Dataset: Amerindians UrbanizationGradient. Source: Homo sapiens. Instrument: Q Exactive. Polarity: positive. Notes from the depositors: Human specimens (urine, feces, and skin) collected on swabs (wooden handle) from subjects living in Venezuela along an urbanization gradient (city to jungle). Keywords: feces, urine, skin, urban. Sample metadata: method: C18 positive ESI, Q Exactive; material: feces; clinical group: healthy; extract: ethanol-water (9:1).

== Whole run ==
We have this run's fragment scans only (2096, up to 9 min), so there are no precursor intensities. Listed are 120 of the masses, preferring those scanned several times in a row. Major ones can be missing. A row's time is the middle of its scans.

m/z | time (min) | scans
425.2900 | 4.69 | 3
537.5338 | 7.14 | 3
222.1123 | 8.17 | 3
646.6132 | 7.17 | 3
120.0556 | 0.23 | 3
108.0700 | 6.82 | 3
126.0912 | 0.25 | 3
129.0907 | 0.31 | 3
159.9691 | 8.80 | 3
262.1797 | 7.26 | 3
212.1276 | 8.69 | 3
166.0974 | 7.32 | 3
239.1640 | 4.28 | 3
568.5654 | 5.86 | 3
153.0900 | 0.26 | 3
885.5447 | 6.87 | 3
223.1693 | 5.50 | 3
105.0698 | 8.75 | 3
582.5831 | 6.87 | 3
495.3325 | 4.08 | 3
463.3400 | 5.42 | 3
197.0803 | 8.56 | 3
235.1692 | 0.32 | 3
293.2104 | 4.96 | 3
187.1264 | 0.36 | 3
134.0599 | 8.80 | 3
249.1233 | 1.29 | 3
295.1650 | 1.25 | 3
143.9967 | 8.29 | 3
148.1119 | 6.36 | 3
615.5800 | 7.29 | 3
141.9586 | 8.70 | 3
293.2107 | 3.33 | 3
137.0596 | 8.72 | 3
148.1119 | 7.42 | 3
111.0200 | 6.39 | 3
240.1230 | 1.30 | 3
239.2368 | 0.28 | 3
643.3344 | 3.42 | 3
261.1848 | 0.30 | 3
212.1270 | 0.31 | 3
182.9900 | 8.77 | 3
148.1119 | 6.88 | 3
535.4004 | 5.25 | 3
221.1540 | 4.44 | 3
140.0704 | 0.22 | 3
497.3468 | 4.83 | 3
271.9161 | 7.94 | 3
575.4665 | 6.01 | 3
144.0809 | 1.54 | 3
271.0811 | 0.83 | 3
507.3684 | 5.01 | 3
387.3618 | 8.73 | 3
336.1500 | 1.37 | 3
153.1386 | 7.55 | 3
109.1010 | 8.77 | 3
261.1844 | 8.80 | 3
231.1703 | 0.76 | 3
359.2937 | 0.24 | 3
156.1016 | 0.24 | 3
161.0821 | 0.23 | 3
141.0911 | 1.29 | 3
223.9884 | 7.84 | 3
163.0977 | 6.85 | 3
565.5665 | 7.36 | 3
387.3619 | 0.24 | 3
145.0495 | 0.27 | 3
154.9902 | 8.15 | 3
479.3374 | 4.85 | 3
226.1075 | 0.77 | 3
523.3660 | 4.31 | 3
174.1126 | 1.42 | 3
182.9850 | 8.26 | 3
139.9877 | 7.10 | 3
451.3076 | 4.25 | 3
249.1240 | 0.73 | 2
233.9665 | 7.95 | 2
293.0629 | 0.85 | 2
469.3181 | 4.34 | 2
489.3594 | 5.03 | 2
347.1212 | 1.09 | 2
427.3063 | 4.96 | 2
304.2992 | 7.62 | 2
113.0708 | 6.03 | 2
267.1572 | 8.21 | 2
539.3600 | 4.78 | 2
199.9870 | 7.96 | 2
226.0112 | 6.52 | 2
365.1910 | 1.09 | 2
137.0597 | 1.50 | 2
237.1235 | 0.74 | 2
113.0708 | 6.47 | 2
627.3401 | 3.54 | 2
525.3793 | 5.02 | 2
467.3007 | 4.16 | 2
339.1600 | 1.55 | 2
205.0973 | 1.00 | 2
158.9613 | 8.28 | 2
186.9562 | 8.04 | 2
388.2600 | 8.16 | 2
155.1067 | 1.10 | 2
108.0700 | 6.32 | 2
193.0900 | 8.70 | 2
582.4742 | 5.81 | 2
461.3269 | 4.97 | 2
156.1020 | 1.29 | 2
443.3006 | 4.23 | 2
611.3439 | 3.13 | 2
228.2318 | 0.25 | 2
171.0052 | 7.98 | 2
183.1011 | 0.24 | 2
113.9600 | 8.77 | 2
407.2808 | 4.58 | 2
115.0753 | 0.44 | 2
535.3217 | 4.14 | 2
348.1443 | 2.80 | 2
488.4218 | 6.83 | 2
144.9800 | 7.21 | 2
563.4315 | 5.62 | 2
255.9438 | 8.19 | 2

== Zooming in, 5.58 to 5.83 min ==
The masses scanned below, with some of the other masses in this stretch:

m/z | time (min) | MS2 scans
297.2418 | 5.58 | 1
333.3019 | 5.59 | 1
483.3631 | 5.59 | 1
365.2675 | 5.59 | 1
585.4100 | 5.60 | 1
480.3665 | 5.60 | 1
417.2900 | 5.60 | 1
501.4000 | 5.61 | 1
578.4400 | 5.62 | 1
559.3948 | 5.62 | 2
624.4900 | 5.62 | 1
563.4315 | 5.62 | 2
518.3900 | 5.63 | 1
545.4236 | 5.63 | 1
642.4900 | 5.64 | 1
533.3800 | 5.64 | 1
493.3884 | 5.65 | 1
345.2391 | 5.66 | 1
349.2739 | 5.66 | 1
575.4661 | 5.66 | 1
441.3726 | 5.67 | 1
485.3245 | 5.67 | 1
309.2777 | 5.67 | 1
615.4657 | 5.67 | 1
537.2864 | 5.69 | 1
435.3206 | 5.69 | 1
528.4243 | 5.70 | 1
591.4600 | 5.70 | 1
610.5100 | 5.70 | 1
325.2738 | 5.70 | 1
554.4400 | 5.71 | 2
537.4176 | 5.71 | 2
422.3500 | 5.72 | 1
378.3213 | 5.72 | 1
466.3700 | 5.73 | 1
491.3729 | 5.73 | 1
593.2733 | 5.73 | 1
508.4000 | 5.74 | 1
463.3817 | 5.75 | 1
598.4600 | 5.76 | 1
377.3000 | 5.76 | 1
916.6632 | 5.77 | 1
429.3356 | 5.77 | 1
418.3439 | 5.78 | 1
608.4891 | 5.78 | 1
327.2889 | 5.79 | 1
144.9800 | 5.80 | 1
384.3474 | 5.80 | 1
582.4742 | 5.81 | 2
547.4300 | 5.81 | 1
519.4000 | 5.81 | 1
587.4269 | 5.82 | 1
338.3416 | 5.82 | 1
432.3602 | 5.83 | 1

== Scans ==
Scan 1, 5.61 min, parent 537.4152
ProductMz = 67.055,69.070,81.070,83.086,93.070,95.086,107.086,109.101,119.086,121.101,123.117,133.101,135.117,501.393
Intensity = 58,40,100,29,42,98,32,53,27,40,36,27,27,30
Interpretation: Ion formula C32H57O6+; adduct and structure open. Another ion of the same compound would help confirm this.
Assigned peaks: 501.393 = C32H53O4+ (2 H2O lost); 135.117 = C10H15+; 133.101 = C10H13+; 123.117 = C9H15+; 119.086 = C9H11+; 109.101 = C8H13+; 107.086 = C8H11+; 95.086 = C7H11+; 93.070 = C7H9+; 83.086 = C6H11+; 81.070 = C6H9+; 69.070 = C5H9+; 67.055 = C5H7+

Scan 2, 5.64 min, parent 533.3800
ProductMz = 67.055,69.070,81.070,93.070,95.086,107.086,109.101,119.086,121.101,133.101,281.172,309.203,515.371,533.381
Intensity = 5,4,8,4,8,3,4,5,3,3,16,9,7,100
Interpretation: Tentative composition C30H54NaO6+. Another ion of the same compound would help confirm this.
Assigned peaks: 533.381 = C30H54NaO6+ precursor; 515.371 = C30H52NaO5+ (H2O lost); 309.203 = C16H30NaO4+; 281.172 = C14H26NaO4+; 133.101 = C10H13+; 119.086 = C9H11+; 109.101 = C8H13+; 107.086 = C8H11+; 95.086 = C7H11+; 93.070 = C7H9+; 81.070 = C6H9+; 69.070 = C5H9+; 67.055 = C5H7+

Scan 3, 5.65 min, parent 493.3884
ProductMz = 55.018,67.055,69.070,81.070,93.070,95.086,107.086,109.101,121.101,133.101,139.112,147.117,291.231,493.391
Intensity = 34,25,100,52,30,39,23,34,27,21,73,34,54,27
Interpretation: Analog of Protopanaxatriol (CC(C)=CCCC(C)(O)C1CCC2(C)C1C(O)CC1C3(C)CCC(O)C(C)(C)C3C(O)CC12C); mass difference +15.9949, +O. 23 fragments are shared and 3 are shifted. Ion C30H53O5+, neutral C30H52O5. The scaffold is a hypothesis.
Assigned peaks: 493.391 = C30H53O5+ precursor; 147.117 = C11H15+; 139.112 = C9H15O+; 133.101 = C10H13+; 109.101 = C8H13+; 107.086 = C8H11+; 95.086 = C7H11+; 93.070 = C7H9+; 81.070 = C6H9+; 69.070 = C5H9+; 67.055 = C5H7+

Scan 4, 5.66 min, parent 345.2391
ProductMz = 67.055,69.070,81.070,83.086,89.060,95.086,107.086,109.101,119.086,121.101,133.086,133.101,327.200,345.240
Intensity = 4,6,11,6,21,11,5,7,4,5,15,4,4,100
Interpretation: Tentative composition C20H34NaO3+. Another ion of the same compound would help confirm this.
Assigned peaks: 345.240 = C20H34NaO3+ precursor; 133.101 = C10H13+; 119.086 = C9H11+; 109.101 = C8H13+; 107.086 = C8H11+; 95.086 = C7H11+; 83.086 = C6H11+; 81.070 = C6H9+; 69.070 = C5H9+; 67.055 = C5H7+

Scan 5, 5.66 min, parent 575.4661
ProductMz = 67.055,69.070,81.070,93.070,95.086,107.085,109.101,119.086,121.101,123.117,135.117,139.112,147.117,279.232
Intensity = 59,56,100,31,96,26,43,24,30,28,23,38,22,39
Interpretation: Tentative composition C36H63O5+.
Assigned peaks: 279.232 = C18H31O2+; 147.117 = C11H15+; 139.112 = C9H15O+; 135.117 = C10H15+; 123.117 = C9H15+; 119.086 = C9H11+; 109.101 = C8H13+; 107.085 = C8H11+; 95.086 = C7H11+; 93.070 = C7H9+; 81.070 = C6H9+; 69.070 = C5H9+; 67.055 = C5H7+

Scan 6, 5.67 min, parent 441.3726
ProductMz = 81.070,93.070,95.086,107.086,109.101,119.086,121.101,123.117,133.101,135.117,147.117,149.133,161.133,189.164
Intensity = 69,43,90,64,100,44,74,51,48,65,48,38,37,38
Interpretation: Ion formula C30H49O2+; adduct and structure open. Class: Prenol lipids.
Ranked candidates for C30H48O2 [M+H]+: allobetulone, CC1(C)CCC23CCC4(C)C(CCC5C6(C)CCC(=O)C(C)(C)C6CCC54C)C2C1OC3 8%; Betulinaldehyde, C=C(C)C1CCC2(C=O)CCC3(C)C(CCC4C5(C)CCC(O)C(C)(C)C5CCC43C)C12 4%; CC1(C)CCC23CCC4(C)C(CCC5C6(C)C(=O)CCC(C)(C)C6CCC54C)C2C1OC3 4%; C=C(C=O)C1CCC2(C)CCC3(C)C(CCC4C5(C)CCC(O)C(C)(C)C5CCC43C)C12 3%; not listed 81%
Assigned peaks: 189.164 = C14H21+; 161.133 = C12H17+; 149.133 = C11H17+; 147.117 = C11H15+; 135.117 = C10H15+; 133.101 = C10H13+; 123.117 = C9H15+; 119.086 = C9H11+; 109.101 = C8H13+; 107.086 = C8H11+; 95.086 = C7H11+; 93.070 = C7H9+; 81.070 = C6H9+

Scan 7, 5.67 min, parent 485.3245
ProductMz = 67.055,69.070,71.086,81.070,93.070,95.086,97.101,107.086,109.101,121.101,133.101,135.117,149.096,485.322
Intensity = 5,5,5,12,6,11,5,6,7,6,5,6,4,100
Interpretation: Tentative composition C30H45O5+. This scan alone may not settle the call.
Assigned peaks: 485.322 = C30H45O5+ precursor; 149.096 = C10H13O+; 135.117 = C10H15+; 133.101 = C10H13+; 109.101 = C8H13+; 107.086 = C8H11+; 97.101 = C7H13+; 95.086 = C7H11+; 93.070 = C7H9+; 81.070 = C6H9+; 71.086 = C5H11+; 69.070 = C5H9+; 67.055 = C5H7+

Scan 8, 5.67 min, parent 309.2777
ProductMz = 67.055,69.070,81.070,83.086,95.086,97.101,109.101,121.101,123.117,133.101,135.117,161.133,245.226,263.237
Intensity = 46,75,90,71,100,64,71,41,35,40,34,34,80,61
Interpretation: Ion C20H37O2+, likely [M+H]+ of C20H36O2; structure open.
Assigned peaks: 263.237 = C18H31O+ (C2H6O lost); 245.226 = C18H29+; 161.133 = C12H17+; 135.117 = C10H15+; 133.101 = C10H13+; 123.117 = C9H15+; 109.101 = C8H13+; 97.101 = C7H13+; 95.086 = C7H11+; 83.086 = C6H11+; 81.070 = C6H9+; 69.070 = C5H9+; 67.055 = C5H7+

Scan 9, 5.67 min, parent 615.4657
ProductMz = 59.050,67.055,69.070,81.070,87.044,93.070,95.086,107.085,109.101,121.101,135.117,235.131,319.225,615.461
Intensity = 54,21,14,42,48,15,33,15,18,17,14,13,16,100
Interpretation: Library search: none. Tentative formulas, best first: C38H63O6+, score 0.15. Fragments with one fitting formula: 135.117 C10H15+, 109.101 C8H13+, 107.085 C8H11+, 95.086 C7H11+, 93.070 C7H9+, 87.044 C4H7O2+, 81.070 C6H9+, 69.070 C5H9+, 67.055 C5H7+, 59.050 C3H7O+.

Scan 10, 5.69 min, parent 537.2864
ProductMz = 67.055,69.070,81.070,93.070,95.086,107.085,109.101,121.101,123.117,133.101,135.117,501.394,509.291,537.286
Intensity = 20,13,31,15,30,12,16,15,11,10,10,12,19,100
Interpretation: Ion C33H37N4O3+, likely [M+H]+ of C33H36N4O3; structure open.
Assigned peaks: 537.286 = C33H37N4O3+ precursor; 509.291 = C32H37N4O2+ (CO lost); 135.117 = C10H15+; 133.101 = C10H13+; 123.117 = C9H15+; 109.101 = C8H13+; 107.085 = C8H11+; 95.086 = C7H11+; 93.070 = C7H9+; 81.070 = C6H9+; 69.070 = C5H9+; 67.055 = C5H7+

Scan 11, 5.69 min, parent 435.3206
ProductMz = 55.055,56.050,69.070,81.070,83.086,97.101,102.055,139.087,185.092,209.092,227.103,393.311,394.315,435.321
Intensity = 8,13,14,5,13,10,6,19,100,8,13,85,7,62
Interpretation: Tentative composition C25H43N2O4+.
Assigned peaks: 435.321 = C25H43N2O4+ precursor; 393.311 = C23H41N2O3+ (C2H2O lost); 227.103 = C10H15N2O4+; 209.092 = C10H13N2O3+; 185.092 = C8H13N2O3+; 139.087 = C7H11N2O+; 102.055 = C4H8NO2+; 97.101 = C7H13+; 83.086 = C6H11+; 81.070 = C6H9+; 69.070 = C5H9+; 56.050 = C3H6N+; 55.055 = C4H7+

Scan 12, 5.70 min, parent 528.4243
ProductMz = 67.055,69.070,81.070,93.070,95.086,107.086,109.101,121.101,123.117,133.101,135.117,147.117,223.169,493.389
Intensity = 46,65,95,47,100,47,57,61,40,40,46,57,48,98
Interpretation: Tentative composition C30H58NO6+.
Assigned peaks: 493.389 = C30H53O5+ (H2O + NH3 lost); 223.169 = C14H23O2+; 147.117 = C11H15+; 135.117 = C10H15+; 133.101 = C10H13+; 123.117 = C9H15+; 109.101 = C8H13+; 107.086 = C8H11+; 95.086 = C7H11+; 93.070 = C7H9+; 81.070 = C6H9+; 69.070 = C5H9+; 67.055 = C5H7+

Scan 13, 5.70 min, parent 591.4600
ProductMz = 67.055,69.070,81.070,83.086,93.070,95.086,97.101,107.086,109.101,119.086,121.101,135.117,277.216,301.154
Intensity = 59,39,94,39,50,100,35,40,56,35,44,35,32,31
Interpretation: Ion formula C36H63O6+; adduct and structure open.
Assigned peaks: 277.216 = C18H29O2+; 135.117 = C10H15+; 119.086 = C9H11+; 109.101 = C8H13+; 107.086 = C8H11+; 97.101 = C7H13+; 95.086 = C7H11+; 93.070 = C7H9+; 83.086 = C6H11+; 81.070 = C6H9+; 69.070 = C5H9+; 67.055 = C5H7+

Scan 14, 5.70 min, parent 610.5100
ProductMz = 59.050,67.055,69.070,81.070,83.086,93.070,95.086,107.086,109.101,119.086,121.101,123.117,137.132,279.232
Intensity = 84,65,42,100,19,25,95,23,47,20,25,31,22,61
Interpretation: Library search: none. No formula scored well. Fragments with one fitting formula: 137.132 C10H17+, 123.117 C9H15+, 119.086 C9H11+, 109.101 C8H13+, 107.086 C8H11+, 95.086 C7H11+, 93.070 C7H9+, 83.086 C6H11+, 81.070 C6H9+, 69.070 C5H9+, 67.055 C5H7+, 59.050 C3H7O+.

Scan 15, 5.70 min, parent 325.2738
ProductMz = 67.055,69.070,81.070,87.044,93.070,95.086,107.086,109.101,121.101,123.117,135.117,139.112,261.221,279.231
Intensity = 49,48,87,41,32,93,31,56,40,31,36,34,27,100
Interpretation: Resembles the [M+H-H2O]+ spectrum of 8-hydroxy-8-(3-octyloxiran-2-yl)octanoic acid (CCCCCCCCC1OC1C(O)CCCCCCC(=O)O, m/z 297.2424); the precursor differs by +C2H4. (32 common, 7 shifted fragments) Ion formula C20H37O3+. Suggests C2H4 more (chain two carbons longer, or two methyls). Treat the relationship as a lead only.
Assigned peaks: 279.231 = C18H31O2+ (C2H6O lost); 261.221 = C18H29O+; 139.112 = C9H15O+; 135.117 = C10H15+; 123.117 = C9H15+; 109.101 = C8H13+; 107.086 = C8H11+; 95.086 = C7H11+; 93.070 = C7H9+; 81.070 = C6H9+; 69.070 = C5H9+; 67.055 = C5H7+

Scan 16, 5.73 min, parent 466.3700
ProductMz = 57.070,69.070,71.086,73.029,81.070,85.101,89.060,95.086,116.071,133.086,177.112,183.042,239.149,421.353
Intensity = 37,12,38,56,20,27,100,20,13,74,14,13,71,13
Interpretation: Tentative composition C24H52NO7+. This scan alone may not settle the call.
Assigned peaks: 421.353 = C23H49O6+ (CH3NO lost); 239.149 = C10H23O6+; 95.086 = C7H11+; 85.101 = C6H13+; 81.070 = C6H9+; 73.029 = C3H5O2+; 71.086 = C5H11+; 69.070 = C5H9+; 57.070 = C4H9+

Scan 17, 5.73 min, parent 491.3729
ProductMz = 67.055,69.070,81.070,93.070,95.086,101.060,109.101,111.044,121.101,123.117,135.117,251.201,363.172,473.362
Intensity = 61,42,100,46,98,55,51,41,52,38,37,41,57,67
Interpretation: Ion formula C30H51O5+; adduct and structure open.
Assigned peaks: 473.362 = C30H49O4+ (H2O lost); 251.201 = C16H27O2+; 135.117 = C10H15+; 123.117 = C9H15+; 111.044 = C6H7O2+; 109.101 = C8H13+; 101.060 = C5H9O2+; 95.086 = C7H11+; 93.070 = C7H9+; 81.070 = C6H9+; 69.070 = C5H9+; 67.055 = C5H7+

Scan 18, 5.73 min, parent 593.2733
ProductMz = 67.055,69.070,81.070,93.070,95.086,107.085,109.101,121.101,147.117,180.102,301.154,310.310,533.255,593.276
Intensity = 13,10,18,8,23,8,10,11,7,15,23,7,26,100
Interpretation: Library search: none. No formula scored well. Precursor loses C2H4O2 to 533.255. Fragments with one fitting formula: 147.117 C11H15+, 109.101 C8H13+, 107.085 C8H11+, 95.086 C7H11+, 93.070 C7H9+, 81.070 C6H9+, 69.070 C5H9+, 67.055 C5H7+.

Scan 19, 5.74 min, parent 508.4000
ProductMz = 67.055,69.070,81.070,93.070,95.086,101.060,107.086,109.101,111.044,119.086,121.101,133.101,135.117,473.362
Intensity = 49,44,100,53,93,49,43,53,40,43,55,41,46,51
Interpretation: Ion C30H54NO5+, likely [M+NH4]+ of C30H50O5; structure open.
Assigned peaks: 473.362 = C30H49O4+ (H2O + NH3 lost); 135.117 = C10H15+; 133.101 = C10H13+; 119.086 = C9H11+; 111.044 = C6H7O2+; 109.101 = C8H13+; 107.086 = C8H11+; 101.060 = C5H9O2+; 95.086 = C7H11+; 93.070 = C7H9+; 81.070 = C6H9+; 69.070 = C5H9+; 67.055 = C5H7+

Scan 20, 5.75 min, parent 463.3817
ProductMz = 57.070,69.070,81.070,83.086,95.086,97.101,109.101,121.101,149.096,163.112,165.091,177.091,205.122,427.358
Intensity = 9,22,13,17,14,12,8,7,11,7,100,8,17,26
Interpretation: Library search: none. Tentative formulas, best first: C26H55O4S+, score 0.26. Fragments with one fitting formula: 109.101 C8H13+, 97.101 C7H13+, 95.086 C7H11+, 83.086 C6H11+, 81.070 C6H9+, 69.070 C5H9+, 57.070 C4H9+.

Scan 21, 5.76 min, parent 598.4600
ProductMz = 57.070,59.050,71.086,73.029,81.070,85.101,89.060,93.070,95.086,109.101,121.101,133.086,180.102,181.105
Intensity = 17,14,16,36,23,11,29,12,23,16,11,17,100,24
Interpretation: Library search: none. No formula scored well. Fragments with one fitting formula: 109.101 C8H13+, 95.086 C7H11+, 93.070 C7H9+, 89.060 C4H9O2+, 85.101 C6H13+, 81.070 C6H9+, 73.029 C3H5O2+, 71.086 C5H11+, 59.050 C3H7O+, 57.070 C4H9+.

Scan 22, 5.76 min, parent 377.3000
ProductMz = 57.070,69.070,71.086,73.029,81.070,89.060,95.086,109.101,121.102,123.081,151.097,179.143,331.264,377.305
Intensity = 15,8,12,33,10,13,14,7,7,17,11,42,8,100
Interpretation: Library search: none. Tentative formulas, best first: C19H41N2O5+, score 0.27. Fragments with one fitting formula: 109.101 C8H13+, 95.086 C7H11+, 89.060 C4H9O2+, 81.070 C6H9+, 73.029 C3H5O2+, 71.086 C5H11+, 69.070 C5H9+, 57.070 C4H9+.

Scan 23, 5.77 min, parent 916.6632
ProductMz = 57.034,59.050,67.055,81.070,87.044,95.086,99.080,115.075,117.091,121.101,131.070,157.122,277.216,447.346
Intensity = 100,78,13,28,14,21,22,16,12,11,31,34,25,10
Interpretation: Tentatively CCCCCCCCC=CCCCCCCCC(=O)OCCOCCOCCOCCOCCOCCOCCOCCOCCOCCOCCOCCOCCOCCO or a related isomer (C46H90O16, [M+NH4]+). This scan alone may not settle the call.
Assigned peaks: 447.346 = C28H47O4+; 277.216 = C18H29O2+; 157.122 = C9H17O2+; 131.070 = C6H11O3+; 117.091 = C6H13O2+; 115.075 = C6H11O2+; 99.080 = C6H11O+; 95.086 = C7H11+; 87.044 = C4H7O2+; 81.070 = C6H9+; 67.055 = C5H7+; 59.050 = C3H7O+; 57.034 = C3H5O+

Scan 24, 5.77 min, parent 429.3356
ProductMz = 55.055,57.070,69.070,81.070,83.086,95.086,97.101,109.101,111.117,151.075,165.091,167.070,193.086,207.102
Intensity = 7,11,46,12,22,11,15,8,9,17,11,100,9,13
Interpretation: Ion formula C28H45O3+; adduct and structure open.
Assigned peaks: 207.102 = C12H15O3+; 193.086 = C11H13O3+; 167.070 = C9H11O3+; 165.091 = C10H13O2+; 151.075 = C9H11O2+; 111.117 = C8H15+; 109.101 = C8H13+; 97.101 = C7H13+; 95.086 = C7H11+; 83.086 = C6H11+; 81.070 = C6H9+; 69.070 = C5H9+; 57.070 = C4H9+; 55.055 = C4H7+

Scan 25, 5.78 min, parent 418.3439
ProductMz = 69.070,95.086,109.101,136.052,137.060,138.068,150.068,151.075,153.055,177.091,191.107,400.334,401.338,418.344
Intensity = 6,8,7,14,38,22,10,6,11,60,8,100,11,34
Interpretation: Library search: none. Tentative formulas, best first: C25H44N3O2+, score 0.75. Top candidate: [M+H]+ of C25H43N3O2. Assuming C25H44N3O2+: fragment formulas: 400.334 C25H42N3O+, 191.107 C12H15O2+, 177.091 C11H13O2+, 151.075 C9H11O2+, 137.060 C8H9O2+, 109.101 C8H13+, 95.086 C7H11+, 69.070 C5H9+. Precursor loses H2O to 400.334.

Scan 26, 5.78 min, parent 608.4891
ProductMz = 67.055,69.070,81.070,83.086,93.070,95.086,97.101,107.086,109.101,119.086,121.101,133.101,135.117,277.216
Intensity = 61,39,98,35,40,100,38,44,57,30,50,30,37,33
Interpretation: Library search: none. Tentative formulas, best first: C36H66NO6+, score 0.51. Top candidate: [M+NH4]+ of C36H62O6. Assuming C36H66NO6+: fragments: 277.216 C18H29O2+, 135.117 C10H15+, 133.101 C10H13+, 119.086 C9H11+, 109.101 C8H13+, 107.086 C8H11+, 97.101 C7H13+, 95.086 C7H11+, 93.070 C7H9+, 83.086 C6H11+, 81.070 C6H9+, 69.070 C5H9+, 67.055 C5H7+.

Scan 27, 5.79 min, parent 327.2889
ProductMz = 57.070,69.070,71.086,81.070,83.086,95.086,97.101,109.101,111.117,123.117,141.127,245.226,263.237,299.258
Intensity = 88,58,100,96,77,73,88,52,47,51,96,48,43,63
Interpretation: Ion C20H39O3+, likely [M+H]+ of C20H38O3; structure open.
Ranked candidates for C20H38O3 [M+H]+: ethyl 10-oxooctadecanoate, CCCCCCCCC(=O)CCCCCCCCC(=O)OCC 24%; not listed 76%
Assigned peaks: 299.258 = C18H35O3+ (C2H4 lost); 263.237 = C18H31O+; 245.226 = C18H29+; 141.127 = C9H17O+; 123.117 = C9H15+; 111.117 = C8H15+; 109.101 = C8H13+; 97.101 = C7H13+; 95.086 = C7H11+; 83.086 = C6H11+; 81.070 = C6H9+; 71.086 = C5H11+; 69.070 = C5H9+; 57.070 = C4H9+

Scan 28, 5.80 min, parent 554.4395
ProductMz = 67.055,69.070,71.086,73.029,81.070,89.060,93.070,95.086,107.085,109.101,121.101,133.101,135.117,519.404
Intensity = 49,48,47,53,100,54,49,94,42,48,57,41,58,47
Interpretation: Ion C32H60NO6+, likely [M+NH4]+ of C32H56O6; structure open.
Assigned peaks: 519.404 = C32H55O5+ (H2O + NH3 lost); 135.117 = C10H15+; 133.101 = C10H13+; 109.101 = C8H13+; 107.085 = C8H11+; 95.086 = C7H11+; 93.070 = C7H9+; 81.070 = C6H9+; 73.029 = C3H5O2+; 71.086 = C5H11+; 69.070 = C5H9+; 67.055 = C5H7+

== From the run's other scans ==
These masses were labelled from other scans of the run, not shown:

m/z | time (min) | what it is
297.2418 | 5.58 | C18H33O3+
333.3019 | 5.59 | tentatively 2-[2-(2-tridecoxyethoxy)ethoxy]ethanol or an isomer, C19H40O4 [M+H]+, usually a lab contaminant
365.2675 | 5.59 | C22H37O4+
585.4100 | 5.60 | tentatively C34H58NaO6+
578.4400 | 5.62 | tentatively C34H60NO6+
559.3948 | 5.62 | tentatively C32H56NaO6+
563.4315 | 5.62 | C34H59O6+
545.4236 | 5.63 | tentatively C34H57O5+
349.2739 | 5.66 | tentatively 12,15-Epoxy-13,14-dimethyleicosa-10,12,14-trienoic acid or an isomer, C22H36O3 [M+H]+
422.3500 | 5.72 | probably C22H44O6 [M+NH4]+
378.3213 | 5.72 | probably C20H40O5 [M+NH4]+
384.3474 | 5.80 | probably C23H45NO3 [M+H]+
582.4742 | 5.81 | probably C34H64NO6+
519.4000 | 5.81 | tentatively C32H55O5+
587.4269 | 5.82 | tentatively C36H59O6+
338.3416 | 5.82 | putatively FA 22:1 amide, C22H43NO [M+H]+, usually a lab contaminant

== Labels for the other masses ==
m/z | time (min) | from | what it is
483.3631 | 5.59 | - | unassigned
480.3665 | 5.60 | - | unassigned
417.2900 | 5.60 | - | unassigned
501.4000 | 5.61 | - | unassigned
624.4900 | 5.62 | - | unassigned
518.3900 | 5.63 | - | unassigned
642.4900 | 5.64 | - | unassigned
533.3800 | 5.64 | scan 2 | tentatively C30H54NaO6+
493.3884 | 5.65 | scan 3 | C30H53O5+
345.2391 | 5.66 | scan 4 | tentatively C20H34NaO3+
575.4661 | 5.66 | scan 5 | tentatively C36H63O5+
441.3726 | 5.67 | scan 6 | C30H49O2+
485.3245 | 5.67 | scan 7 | tentatively C30H45O5+
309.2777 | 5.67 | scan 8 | probably C20H36O2 [M+H]+
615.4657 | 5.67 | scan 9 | unassigned
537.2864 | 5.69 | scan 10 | probably C33H36N4O3 [M+H]+
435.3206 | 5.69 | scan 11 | tentatively C25H43N2O4+
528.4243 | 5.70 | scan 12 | tentatively C30H58NO6+
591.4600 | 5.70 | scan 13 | C36H63O6+
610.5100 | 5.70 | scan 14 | unassigned
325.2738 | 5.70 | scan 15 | C20H37O3+
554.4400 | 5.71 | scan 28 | probably C32H56O6 [M+NH4]+
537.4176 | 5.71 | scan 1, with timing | probably [M+H]+ of the molecule that gives 554.4400 (C32H56O6)
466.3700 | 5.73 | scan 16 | tentatively C24H52NO7+
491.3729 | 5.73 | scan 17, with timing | probably [M+H]+ of the molecule that gives 508.4000 (C30H50O5)
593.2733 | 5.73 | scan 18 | unassigned
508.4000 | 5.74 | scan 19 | probably C30H50O5 [M+NH4]+
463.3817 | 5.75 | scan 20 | unassigned
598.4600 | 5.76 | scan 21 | unassigned
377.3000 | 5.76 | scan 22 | unassigned
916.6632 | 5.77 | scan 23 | tentatively CCCCCCCCC=CCCCCCCCC(=O)OCCOCCOCCOCCOCCOCCOCCOCCOCCOCCOCCOCCOCCOCCO or an isomer, C46H90O16 [M+NH4]+, usually a lab contaminant
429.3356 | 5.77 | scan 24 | C28H45O3+
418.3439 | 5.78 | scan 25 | unassigned
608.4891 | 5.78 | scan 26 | unassigned
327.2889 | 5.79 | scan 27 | probably C20H38O3 [M+H]+
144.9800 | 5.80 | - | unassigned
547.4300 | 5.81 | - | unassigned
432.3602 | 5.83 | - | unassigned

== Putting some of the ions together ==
- At 5.71 min, 2 masses probably come from one molecule, C32H56O6: 554.4400 [M+NH4]+ and 537.4176 [M+H]+.
- At 5.74 min, 2 masses probably come from one molecule, C30H50O5: 508.4000 [M+NH4]+ and 491.3729 [M+H]+.